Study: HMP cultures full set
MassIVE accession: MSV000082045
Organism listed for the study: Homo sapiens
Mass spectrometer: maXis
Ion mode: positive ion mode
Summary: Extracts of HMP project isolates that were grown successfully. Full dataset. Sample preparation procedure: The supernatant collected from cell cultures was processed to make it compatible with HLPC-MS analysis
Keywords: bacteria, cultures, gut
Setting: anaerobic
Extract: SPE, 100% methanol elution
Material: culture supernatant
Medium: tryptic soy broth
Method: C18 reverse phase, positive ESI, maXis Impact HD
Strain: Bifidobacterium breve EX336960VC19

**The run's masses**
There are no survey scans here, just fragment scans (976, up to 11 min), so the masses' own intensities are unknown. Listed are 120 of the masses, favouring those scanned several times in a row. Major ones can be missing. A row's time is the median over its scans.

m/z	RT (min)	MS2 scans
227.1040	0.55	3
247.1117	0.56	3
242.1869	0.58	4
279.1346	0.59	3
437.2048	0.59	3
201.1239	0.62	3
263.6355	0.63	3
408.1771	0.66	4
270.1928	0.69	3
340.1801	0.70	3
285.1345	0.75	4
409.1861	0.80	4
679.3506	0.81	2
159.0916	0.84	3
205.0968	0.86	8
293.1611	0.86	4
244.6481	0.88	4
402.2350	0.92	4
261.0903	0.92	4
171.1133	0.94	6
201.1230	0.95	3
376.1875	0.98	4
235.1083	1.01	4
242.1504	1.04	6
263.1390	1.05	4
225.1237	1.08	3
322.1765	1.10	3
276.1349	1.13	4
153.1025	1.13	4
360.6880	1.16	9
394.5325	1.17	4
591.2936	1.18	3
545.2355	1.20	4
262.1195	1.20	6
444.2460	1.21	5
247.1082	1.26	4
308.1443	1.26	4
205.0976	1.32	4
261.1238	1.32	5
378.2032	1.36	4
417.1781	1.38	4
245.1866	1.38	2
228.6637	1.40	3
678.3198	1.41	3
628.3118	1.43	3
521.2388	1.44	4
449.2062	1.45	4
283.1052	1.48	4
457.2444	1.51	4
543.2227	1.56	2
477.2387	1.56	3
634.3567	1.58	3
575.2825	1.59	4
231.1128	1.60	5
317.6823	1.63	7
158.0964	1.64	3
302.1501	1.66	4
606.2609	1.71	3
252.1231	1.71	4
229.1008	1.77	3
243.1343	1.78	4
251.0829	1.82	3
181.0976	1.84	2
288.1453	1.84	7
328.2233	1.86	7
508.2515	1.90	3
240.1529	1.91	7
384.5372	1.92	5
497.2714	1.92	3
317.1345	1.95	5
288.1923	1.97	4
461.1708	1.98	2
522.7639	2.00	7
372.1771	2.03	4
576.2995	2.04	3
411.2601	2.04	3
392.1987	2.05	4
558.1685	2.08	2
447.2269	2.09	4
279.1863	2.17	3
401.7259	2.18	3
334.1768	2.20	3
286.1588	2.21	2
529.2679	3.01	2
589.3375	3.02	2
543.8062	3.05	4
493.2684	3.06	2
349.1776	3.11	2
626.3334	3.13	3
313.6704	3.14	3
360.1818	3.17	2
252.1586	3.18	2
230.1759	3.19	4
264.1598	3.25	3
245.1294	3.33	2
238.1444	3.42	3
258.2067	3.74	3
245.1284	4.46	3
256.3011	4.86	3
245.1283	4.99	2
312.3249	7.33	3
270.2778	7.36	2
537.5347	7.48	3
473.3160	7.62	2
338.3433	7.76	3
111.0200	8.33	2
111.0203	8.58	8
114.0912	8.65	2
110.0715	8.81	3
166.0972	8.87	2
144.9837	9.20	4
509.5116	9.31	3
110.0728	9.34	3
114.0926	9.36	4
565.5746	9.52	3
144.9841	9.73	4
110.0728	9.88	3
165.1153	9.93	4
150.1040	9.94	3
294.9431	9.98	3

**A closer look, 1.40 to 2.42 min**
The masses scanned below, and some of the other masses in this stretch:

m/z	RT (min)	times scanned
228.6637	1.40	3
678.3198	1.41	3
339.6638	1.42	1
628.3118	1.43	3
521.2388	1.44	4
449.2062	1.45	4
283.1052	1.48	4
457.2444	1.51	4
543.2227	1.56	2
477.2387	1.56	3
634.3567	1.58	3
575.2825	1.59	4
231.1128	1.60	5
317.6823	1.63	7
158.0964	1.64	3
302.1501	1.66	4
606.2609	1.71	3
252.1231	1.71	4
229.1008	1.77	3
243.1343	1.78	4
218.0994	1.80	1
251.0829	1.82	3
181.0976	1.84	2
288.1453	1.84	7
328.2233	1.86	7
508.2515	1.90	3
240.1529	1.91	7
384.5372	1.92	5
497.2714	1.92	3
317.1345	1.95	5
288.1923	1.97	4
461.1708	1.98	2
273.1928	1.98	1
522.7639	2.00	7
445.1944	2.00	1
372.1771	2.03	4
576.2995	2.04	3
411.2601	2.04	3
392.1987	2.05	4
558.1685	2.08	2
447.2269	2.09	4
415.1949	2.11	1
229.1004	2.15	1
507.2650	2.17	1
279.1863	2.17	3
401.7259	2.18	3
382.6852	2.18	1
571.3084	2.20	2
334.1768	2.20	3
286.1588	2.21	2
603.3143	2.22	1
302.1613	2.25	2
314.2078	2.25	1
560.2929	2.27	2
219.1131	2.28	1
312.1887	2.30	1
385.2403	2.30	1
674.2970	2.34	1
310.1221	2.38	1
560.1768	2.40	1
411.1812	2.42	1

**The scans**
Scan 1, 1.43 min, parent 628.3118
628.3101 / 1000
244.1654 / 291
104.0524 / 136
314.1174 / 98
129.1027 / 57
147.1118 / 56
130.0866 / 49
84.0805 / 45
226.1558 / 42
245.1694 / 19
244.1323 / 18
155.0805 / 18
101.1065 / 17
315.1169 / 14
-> C27H46N7O8S+; most likely C27H45N7O8S as [M+H]+. No structure assigned. Estimated probability 0.94. Likely class: Polypeptides.
Structure candidates for C27H45N7O8S [M+H]+, most likely first: CSCCC(NC(=O)C(C)NC(=O)C1CCC(=O)N1)C(=O)NC(C)C(=O)N1CCCC1C(=O)NC(CCCCN)C(=O)O (in silico) 0.20 | something else 0.80

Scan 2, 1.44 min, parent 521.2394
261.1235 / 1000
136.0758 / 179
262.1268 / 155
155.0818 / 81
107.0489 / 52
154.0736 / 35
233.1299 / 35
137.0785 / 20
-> Composition C28H33N4O6+; not identified further. Estimated probability 1.00. Likely class: Carboxylic acids and derivatives.

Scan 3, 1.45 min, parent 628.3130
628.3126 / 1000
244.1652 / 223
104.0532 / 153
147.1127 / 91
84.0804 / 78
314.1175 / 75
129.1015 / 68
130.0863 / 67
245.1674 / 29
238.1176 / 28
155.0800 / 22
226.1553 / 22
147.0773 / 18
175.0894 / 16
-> C27H46N7O8S+; most likely C27H45N7O8S as [M+H]+. No structure assigned. Estimated probability 0.94. Likely class: Polypeptides.
Structure candidates for C27H45N7O8S [M+H]+, most likely first: CSCCC(NC(=O)C(C)NC(=O)C1CCC(=O)N1)C(=O)NC(C)C(=O)N1CCCC1C(=O)NC(CCCCN)C(=O)O (in silico) 0.20 | something else 0.80

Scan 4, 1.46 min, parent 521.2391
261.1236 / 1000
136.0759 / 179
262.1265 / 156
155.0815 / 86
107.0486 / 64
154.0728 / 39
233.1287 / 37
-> Composition C28H33N4O6+; not identified further. Estimated probability 1.00. Likely class: Carboxylic acids and derivatives.

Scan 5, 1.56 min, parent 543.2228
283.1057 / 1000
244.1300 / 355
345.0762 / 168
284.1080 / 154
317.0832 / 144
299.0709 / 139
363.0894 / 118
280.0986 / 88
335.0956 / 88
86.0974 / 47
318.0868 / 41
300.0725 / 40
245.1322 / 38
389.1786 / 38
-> Composition C28H32N4NaO6+; not identified further. Estimated probability 0.98. Likely class: Carboxylic acids and derivatives.

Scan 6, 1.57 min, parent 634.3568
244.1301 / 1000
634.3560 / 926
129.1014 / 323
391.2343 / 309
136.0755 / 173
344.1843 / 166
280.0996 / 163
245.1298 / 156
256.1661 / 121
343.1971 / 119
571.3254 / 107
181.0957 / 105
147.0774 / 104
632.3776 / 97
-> C30H48N7O8+; most likely C30H47N7O8 as [M+H]+. No structure assigned. Estimated probability 0.91. Likely class: Carboxylic acids and derivatives.
Structure candidates for C30H47N7O8 [M+H]+, most likely first: CC(C)C(NC(=O)C(CCCCN)NC(=O)C(N)Cc1ccc(O)cc1)C(=O)N1CCCC1C(=O)NC(CCC(N)=O)C(=O)O (in silico) 0.21 | CC(C)C(NC(=O)C(Cc1ccc(O)cc1)NC(=O)C(N)CCCCN)C(=O)N1CCCC1C(=O)NC(CCC(N)=O)C(=O)O (in silico) 0.04 | something else 0.75

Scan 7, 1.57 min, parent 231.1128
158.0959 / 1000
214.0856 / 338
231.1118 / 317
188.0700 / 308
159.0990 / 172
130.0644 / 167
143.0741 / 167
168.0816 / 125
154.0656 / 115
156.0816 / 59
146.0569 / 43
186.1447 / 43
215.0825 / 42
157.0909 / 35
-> Tentative: Tetrahydroharman-3-carboxylic acid (C13H14N2O2, [M+H]+), c1cccc2[nH]c3c(c12)CC(C(=O)O)NC3C, or a close isomer. Belongs to Alkaloids and derivatives / Harmala alkaloids.

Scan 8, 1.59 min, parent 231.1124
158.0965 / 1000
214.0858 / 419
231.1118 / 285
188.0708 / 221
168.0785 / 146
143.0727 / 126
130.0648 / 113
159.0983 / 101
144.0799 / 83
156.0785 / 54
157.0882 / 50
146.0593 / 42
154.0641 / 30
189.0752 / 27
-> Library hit: Tetrahydroharman-3-carboxylic acid; C13H14N2O2; [M+H]+; CC1NC(C(=O)O)Cc2c1[nH]c1ccccc21. Belongs to Alkaloids and derivatives > Harmala alkaloids.

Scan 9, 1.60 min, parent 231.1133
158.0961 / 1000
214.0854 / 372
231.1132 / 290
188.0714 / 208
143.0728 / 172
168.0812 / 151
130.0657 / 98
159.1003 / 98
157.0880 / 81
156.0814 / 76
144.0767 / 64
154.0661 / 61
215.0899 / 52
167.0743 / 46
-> [M+H]+ of Tetrahydroharman-3-carboxylic acid (C13H14N2O2); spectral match. CC1NC(C(=O)O)Cc2c1[nH]c1ccccc21. Class: Alkaloids and derivatives / Harmala alkaloids.

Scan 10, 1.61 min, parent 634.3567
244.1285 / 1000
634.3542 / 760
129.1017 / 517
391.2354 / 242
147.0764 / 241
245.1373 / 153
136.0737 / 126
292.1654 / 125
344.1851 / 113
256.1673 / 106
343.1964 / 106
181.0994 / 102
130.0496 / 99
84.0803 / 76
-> Assigned ions: 147.0764 C5H11N2O3+, 129.1017 C6H13N2O+. C30H48N7O8+; most likely C30H47N7O8 as [M+H]+. No structure assigned. Estimated probability 0.96. Likely class: Carboxylic acids and derivatives.
Structure candidates for C30H47N7O8 [M+H]+, most likely first: CC(C)C(NC(=O)C(CCCCN)NC(=O)C(N)Cc1ccc(O)cc1)C(=O)N1CCCC1C(=O)NC(CCC(N)=O)C(=O)O (in silico) 0.21 | CC(C)C(NC(=O)C(Cc1ccc(O)cc1)NC(=O)C(N)CCCCN)C(=O)N1CCCC1C(=O)NC(CCC(N)=O)C(=O)O (in silico) 0.04 | something else 0.75

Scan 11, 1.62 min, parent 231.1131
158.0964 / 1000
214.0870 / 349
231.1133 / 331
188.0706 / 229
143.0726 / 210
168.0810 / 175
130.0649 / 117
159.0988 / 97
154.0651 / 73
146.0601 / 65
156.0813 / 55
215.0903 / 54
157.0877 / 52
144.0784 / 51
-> Putatively Tetrahydroharman-3-carboxylic acid (C13H14N2O2, [M+H]+): CC1NC(C(=O)O)Cc2c1[nH]c1ccccc21. Belongs to Alkaloids and derivatives > Harmala alkaloids.

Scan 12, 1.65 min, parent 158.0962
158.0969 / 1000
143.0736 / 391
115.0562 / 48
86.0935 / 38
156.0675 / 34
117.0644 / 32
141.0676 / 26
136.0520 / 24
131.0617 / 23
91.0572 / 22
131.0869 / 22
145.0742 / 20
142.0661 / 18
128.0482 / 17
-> Composition C11H12N+; not identified further. May be an in-source fragment. Estimated probability 1.00.

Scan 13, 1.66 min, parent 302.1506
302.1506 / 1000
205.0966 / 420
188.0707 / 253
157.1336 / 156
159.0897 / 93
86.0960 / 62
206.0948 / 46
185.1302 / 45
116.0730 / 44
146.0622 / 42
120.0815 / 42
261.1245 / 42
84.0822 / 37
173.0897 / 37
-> Assigned ions: 261.1245 C14H17N2O3+, 206.0948 C15H12N+, 205.0966 C11H13N2O2+, 188.0707 C11H10NO2+, 120.0815 C8H10N+, 86.0960 C5H12N+. C16H20N3O3+; most likely C16H19N3O3 as [M+H]+. No structure assigned. Estimated probability 0.92. Likely class: Carboxylic acids and derivatives.
Structure candidates for C16H19N3O3 [M+H]+, most likely first: prolyltryptophan, O=C(O)C(Cc1c[nH]c2ccccc12)NC(=O)C1CCCN1 0.41 | something else 0.59

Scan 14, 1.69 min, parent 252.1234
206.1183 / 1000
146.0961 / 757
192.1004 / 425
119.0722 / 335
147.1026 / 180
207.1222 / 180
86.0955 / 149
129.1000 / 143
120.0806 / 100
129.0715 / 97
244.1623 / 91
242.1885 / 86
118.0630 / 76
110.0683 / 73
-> C13H18NO4+; most likely C13H17NO4 as [M+H]+. No structure assigned. Estimated probability 0.96. Likely class: Carboxylic acids and derivatives.

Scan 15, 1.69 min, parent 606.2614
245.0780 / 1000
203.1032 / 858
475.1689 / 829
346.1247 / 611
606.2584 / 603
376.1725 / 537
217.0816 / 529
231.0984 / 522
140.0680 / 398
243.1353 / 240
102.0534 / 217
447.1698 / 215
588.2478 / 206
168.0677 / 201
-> Peaks explained: 346.1247 C13H20N3O8+, 217.0816 C8H13N2O5+, 203.1032 C8H15N2O4+. C24H40N5O13+; most likely C24H39N5O13 as [M+H]+. No structure assigned. Estimated probability 0.96.
Structure candidates for C24H39N5O13 [M+H]+, most likely first: CCC(C)C(NC(=O)C(CCC(=O)O)NC(=O)C(CC(=O)O)NC(=O)C(CCC(=O)O)NC(=O)C(N)C(C)O)C(=O)O (in silico) 0.06 | CC(C)CC(NC(=O)C(CCC(=O)O)NC(=O)C(CC(=O)O)NC(=O)C(CCC(=O)O)NC(=O)C(N)C(C)O)C(=O)O (in silico) 0.04 | something else 0.90

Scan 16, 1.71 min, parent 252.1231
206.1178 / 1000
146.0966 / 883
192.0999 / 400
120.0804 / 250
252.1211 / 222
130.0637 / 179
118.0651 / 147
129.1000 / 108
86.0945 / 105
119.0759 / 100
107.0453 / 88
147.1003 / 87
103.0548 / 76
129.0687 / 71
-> C13H18NO4+; most likely C13H17NO4 as [M+H]+. No structure assigned. Estimated probability 0.96. Likely class: Carboxylic acids and derivatives.

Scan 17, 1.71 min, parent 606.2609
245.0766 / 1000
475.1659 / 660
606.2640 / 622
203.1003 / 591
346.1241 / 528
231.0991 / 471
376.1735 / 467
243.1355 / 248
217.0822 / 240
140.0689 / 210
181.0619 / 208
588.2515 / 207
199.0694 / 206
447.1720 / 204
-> C24H40N5O13+; most likely C24H39N5O13 as [M+H]+. No structure assigned. Estimated probability 0.95.
Structure candidates for C24H39N5O13 [M+H]+, most likely first: CCC(C)C(NC(=O)C(CCC(=O)O)NC(=O)C(CC(=O)O)NC(=O)C(CCC(=O)O)NC(=O)C(N)C(C)O)C(=O)O (in silico) 0.06 | CC(C)CC(NC(=O)C(CCC(=O)O)NC(=O)C(CC(=O)O)NC(=O)C(CCC(=O)O)NC(=O)C(N)C(C)O)C(=O)O (in silico) 0.04 | something else 0.90

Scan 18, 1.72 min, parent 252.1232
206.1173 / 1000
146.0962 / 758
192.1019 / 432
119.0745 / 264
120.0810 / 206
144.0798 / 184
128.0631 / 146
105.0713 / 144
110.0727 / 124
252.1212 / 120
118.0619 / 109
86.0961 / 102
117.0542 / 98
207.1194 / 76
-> C13H18NO4+; most likely C13H17NO4 as [M+H]+. No structure assigned. Estimated probability 0.95. Likely class: Carboxylic acids and derivatives.

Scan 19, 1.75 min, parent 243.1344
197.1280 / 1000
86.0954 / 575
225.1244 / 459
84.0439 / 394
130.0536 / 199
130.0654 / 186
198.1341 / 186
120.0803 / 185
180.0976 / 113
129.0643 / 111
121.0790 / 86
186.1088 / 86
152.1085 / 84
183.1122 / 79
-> Peaks explained: 225.1244 C11H17N2O3+, 197.1280 C10H17N2O2+, 130.0654 C9H8N+, 120.0803 C8H10N+, 86.0954 C5H12N+, 84.0439 C4H6NO+. C11H19N2O4+; most likely C11H18N2O4 as [M+H]+. No structure assigned. Estimated probability 0.93.
Structure candidates for C11H18N2O4 [M+H]+, most likely first: CC(C)CC1NC(=O)C(CCC(=O)O)NC1=O 0.07 | Pyroglutamylleucine, CC(C)CC(NC(=O)C1CCC(=O)N1)C(=O)O 0.05 | something else 0.88

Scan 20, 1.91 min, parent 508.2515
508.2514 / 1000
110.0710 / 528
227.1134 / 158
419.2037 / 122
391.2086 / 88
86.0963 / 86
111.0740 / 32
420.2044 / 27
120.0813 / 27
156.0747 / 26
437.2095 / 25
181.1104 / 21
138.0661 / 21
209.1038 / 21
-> C22H34N7O7+; most likely C22H33N7O7 as [M+H]+. No structure assigned. Estimated probability 0.93. Likely class: Polypeptides.
Structure candidates for C22H33N7O7 [M+H]+, most likely first: CCC(C)C(NC(=O)CNC(=O)C1CCC(=O)N1)C(=O)NC(Cc1cnc[nH]1)C(=O)NC(C)C(=O)O (in silico) 0.21 | something else 0.79

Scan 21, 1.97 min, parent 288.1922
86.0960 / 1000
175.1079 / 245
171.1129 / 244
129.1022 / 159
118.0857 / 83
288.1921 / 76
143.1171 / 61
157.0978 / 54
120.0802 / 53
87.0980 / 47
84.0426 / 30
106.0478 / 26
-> Fragment formulas: 175.1079 C7H15N2O3+, 171.1129 C8H15N2O2+, 86.0960 C5H12N+. C13H26N3O4+; most likely C13H25N3O4 as [M+H]+. No structure assigned. Estimated probability 1.00. Likely class: Polypeptides.
Structure candidates for C13H25N3O4 [M+H]+, most likely first: Leu-Gly-Val, CC(C)CC(N)C(=O)NCC(=O)NC(C(=O)O)C(C)C 0.28 | Ile-Gly-Val, CCC(C)C(N)C(=O)NCC(=O)NC(C(=O)O)C(C)C 0.17 | something else 0.55

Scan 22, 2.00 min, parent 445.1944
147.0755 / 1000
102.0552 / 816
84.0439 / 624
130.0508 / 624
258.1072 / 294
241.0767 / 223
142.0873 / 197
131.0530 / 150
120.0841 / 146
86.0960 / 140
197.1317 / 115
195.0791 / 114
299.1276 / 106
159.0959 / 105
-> Reads as magnesium adduct ion (MgC16H36NO9Cl+). Estimated probability 0.55.

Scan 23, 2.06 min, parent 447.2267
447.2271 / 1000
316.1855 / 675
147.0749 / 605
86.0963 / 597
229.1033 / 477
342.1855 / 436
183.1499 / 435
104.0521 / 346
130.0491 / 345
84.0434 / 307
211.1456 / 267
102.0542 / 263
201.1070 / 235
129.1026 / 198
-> C19H35N4O6S+; most likely C19H34N4O6S as [M+H]+. No structure assigned. Estimated probability 0.97.

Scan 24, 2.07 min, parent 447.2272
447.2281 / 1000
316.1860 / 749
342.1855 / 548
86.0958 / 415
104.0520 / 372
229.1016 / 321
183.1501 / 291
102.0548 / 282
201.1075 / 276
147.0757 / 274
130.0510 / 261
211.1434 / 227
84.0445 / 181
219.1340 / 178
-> C19H35N4O6S+; most likely C19H34N4O6S as [M+H]+. No structure assigned. Estimated probability 0.97.

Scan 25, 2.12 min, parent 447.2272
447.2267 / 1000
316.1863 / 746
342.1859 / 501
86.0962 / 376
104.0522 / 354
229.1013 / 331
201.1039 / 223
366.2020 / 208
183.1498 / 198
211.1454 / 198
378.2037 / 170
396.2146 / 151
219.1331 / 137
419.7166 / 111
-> C19H35N4O6S+; most likely C19H34N4O6S as [M+H]+. No structure assigned. Estimated probability 0.95.
Structure candidates for C19H34N4O6S [M+H]+, most likely first: CSCCC(N)C(=O)N1CCCC1C(=O)NC(CC(C)C)C(=O)NC(CO)C(=O)O (in silico) 0.08 | CCC(C)C(NC(=O)C1CCCN1C(=O)C(N)CCSC)C(=O)NC(CO)C(=O)O (in silico) 0.07 | something else 0.85

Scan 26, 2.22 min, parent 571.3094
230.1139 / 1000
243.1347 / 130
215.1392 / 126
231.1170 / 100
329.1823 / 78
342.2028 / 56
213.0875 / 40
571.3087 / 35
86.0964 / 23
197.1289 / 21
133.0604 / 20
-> Assigned ions: 230.1139 C9H16N3O4+, 215.1392 C10H19N2O3+. C25H43N6O9+; most likely C25H42N6O9 as [M+H]+. No structure assigned. Estimated probability 0.98. Likely class: Polypeptides.
Structure candidates for C25H42N6O9 [M+H]+, most likely first: CCC(C)C(NC(=O)C(N)CCC(=O)O)C(=O)NC(C(=O)N1CCCC1C(=O)NC(CC(N)=O)C(=O)O)C(C)C 0.49 | something else 0.51

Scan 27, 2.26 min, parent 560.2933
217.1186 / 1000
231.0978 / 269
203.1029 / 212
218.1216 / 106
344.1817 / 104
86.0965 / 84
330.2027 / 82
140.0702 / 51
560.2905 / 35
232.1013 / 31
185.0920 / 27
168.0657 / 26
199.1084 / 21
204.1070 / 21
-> Peaks explained: 231.0978 C9H15N2O5+, 217.1186 C9H17N2O4+. C24H42N5O10+; most likely C24H41N5O10 as [M+H]+. No structure assigned. Estimated probability 0.99. Likely class: Polypeptides.
Structure candidates for C24H41N5O10 [M+H]+, most likely first: CCC(C)C(NC(=O)C(CCC(=O)O)NC(=O)C(N)C(C)O)C(=O)N1CCCC1C(=O)NC(C(=O)O)C(C)O (in silico) 0.12 | CC(C)CC(NC(=O)C(CCC(=O)O)NC(=O)C(N)C(C)O)C(=O)N1CCCC1C(=O)NC(C(=O)O)C(C)O (in silico) 0.07 | something else 0.81

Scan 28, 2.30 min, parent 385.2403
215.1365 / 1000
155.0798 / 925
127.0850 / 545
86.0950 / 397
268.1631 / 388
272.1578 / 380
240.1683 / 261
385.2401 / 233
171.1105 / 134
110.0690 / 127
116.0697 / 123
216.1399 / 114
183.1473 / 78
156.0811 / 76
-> C18H33N4O5+; most likely C18H32N4O5 as [M+H]+. No structure assigned. Estimated probability 0.99. Likely class: Polypeptides.

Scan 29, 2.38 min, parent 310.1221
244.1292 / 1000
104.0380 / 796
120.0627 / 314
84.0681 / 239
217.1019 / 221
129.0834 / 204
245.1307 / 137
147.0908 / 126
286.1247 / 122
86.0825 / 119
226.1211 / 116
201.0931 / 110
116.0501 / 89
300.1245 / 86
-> By mass alone: 147.0908 C9H11N2+, 116.0501 C8H6N+. Formula: undetermined. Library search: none.

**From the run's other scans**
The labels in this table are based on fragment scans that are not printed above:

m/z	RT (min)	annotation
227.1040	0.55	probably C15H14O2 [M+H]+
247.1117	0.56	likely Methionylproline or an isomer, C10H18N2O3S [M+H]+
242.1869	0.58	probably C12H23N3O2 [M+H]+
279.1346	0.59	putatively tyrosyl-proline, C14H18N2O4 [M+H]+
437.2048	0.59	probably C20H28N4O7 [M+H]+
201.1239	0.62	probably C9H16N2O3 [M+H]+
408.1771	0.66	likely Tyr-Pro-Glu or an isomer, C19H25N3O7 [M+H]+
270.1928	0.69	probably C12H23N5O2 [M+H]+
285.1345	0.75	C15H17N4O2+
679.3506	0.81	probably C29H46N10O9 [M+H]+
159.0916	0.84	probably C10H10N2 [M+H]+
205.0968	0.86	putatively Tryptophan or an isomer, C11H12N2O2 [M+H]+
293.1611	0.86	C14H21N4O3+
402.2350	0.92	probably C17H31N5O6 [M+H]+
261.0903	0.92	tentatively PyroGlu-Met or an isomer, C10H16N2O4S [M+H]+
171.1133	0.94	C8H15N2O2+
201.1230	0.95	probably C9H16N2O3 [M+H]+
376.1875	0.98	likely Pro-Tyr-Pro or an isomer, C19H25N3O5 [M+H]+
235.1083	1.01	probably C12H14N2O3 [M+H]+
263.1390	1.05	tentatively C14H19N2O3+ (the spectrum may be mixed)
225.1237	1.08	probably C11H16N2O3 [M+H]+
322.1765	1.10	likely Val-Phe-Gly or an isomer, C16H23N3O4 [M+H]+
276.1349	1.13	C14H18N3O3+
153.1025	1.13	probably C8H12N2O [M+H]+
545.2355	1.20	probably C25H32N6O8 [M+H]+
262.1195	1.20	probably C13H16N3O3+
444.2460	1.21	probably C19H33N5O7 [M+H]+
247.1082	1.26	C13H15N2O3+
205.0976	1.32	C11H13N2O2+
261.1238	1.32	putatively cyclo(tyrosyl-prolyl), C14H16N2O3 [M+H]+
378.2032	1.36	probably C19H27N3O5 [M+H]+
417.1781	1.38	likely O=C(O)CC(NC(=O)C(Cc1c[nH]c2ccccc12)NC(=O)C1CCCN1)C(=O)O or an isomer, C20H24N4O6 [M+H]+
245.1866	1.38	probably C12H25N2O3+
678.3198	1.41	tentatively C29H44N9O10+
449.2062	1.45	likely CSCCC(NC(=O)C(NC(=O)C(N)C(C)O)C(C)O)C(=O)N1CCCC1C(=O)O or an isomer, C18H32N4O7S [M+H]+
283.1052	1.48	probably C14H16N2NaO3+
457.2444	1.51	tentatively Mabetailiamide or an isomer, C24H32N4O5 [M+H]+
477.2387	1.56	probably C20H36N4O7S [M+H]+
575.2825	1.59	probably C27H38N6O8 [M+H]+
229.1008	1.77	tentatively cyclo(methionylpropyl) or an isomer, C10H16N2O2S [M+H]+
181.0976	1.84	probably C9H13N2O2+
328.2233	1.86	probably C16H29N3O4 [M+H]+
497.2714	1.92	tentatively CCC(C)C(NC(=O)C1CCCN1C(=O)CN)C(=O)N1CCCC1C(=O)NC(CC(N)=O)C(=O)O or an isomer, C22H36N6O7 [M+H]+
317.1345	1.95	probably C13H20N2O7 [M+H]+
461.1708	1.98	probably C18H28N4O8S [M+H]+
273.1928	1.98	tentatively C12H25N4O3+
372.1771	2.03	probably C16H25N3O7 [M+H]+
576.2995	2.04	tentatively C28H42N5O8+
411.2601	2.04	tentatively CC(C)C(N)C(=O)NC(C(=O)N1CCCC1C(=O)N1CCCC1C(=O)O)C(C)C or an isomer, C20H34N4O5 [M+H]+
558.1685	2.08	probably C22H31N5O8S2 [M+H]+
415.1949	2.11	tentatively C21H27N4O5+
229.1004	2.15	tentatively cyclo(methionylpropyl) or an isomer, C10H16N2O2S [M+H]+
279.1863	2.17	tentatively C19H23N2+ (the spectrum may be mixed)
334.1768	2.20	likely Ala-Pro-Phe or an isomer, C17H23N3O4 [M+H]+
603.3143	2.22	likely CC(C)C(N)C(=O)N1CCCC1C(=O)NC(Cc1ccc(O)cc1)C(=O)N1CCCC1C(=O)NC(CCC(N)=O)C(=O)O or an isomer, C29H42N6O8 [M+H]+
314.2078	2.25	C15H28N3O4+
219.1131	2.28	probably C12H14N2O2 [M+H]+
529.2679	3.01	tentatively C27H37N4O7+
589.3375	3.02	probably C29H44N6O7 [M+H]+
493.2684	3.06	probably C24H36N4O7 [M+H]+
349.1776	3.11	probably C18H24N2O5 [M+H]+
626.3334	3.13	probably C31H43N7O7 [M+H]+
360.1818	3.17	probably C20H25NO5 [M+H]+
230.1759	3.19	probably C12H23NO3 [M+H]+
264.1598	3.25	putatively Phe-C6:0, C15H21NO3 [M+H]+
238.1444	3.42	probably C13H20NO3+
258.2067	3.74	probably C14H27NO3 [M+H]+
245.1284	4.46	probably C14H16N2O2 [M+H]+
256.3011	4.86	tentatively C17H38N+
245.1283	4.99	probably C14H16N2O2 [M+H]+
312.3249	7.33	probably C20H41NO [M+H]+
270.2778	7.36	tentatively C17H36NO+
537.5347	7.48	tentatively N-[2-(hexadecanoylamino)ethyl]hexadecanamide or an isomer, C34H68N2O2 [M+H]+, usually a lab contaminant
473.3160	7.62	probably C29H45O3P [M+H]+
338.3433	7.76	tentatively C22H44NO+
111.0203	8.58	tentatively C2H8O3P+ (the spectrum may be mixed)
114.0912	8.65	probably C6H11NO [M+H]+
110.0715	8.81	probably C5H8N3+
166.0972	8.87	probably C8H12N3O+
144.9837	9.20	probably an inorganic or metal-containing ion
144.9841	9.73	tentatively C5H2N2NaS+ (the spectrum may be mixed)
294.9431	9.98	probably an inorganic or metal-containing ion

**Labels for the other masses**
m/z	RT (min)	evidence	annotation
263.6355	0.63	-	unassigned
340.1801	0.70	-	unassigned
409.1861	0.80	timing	probably [2M+H]+ of the molecule that gives 205.0968 (putatively Tryptophan or an isomer)
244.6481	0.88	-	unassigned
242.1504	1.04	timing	probably [M+NH4]+ of the molecule that gives 225.1237 (C11H16N2O3)
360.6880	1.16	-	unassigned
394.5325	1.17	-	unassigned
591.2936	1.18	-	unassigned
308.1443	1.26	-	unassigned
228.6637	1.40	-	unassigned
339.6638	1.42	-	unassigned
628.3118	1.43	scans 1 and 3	probably C27H45N7O8S [M+H]+
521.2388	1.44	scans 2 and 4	C28H33N4O6+
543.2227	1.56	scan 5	C28H32N4NaO6+
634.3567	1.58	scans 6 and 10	probably C30H47N7O8 [M+H]+
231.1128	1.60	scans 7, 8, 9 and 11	putatively Tetrahydroharman-3-carboxylic acid, C13H14N2O2 [M+H]+
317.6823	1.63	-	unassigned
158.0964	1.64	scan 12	C11H12N+
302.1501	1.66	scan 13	probably C16H19N3O3 [M+H]+
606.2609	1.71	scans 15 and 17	probably C24H39N5O13 [M+H]+
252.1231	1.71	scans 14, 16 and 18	probably C13H17NO4 [M+H]+
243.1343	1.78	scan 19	probably C11H18N2O4 [M+H]+
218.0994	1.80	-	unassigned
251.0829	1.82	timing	probably [M+Na]+ of the molecule that gives 229.1008 (tentatively cyclo(methionylpropyl) or an isomer)
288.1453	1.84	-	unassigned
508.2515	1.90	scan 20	probably C22H33N7O7 [M+H]+
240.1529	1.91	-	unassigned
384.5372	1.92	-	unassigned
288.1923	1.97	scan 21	probably C13H25N3O4 [M+H]+
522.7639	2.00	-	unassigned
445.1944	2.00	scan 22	probably a magnesium adduct ion
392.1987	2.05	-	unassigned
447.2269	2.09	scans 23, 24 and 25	probably C19H34N4O6S [M+H]+
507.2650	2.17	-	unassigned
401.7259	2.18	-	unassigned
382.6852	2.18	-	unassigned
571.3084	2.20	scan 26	probably C25H42N6O9 [M+H]+
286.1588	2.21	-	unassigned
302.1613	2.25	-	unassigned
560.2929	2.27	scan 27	probably C24H41N5O10 [M+H]+
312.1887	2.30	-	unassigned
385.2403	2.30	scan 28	probably C18H32N4O5 [M+H]+
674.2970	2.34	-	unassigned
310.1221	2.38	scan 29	unassigned
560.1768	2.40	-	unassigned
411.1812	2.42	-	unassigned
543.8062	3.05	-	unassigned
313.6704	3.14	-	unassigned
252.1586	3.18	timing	probably [M+Na]+ of the molecule that gives 230.1759 (C12H23NO3)
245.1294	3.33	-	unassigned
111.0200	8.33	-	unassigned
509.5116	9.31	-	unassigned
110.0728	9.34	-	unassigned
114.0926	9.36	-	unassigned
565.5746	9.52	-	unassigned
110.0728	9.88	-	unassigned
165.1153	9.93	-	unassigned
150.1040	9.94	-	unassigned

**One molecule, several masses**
- At 0.86 min, 2 masses probably come from one molecule, putatively Tryptophan or an isomer (C11H12N2O2): 205.0968 [M+H]+ and 409.1861 [2M+H]+.
- At 1.08 min, 2 masses probably come from one molecule, C11H16N2O3: 225.1237 [M+H]+ and 242.1504 [M+NH4]+.
- At 1.77 min, 2 masses probably come from one molecule, tentatively cyclo(methionylpropyl) or an isomer (C10H16N2O2S): 229.1008 [M+H]+ and 251.0829 [M+Na]+.
- At 3.19 min, 2 masses probably come from one molecule, C12H23NO3: 230.1759 [M+H]+ and 252.1586 [M+Na]+.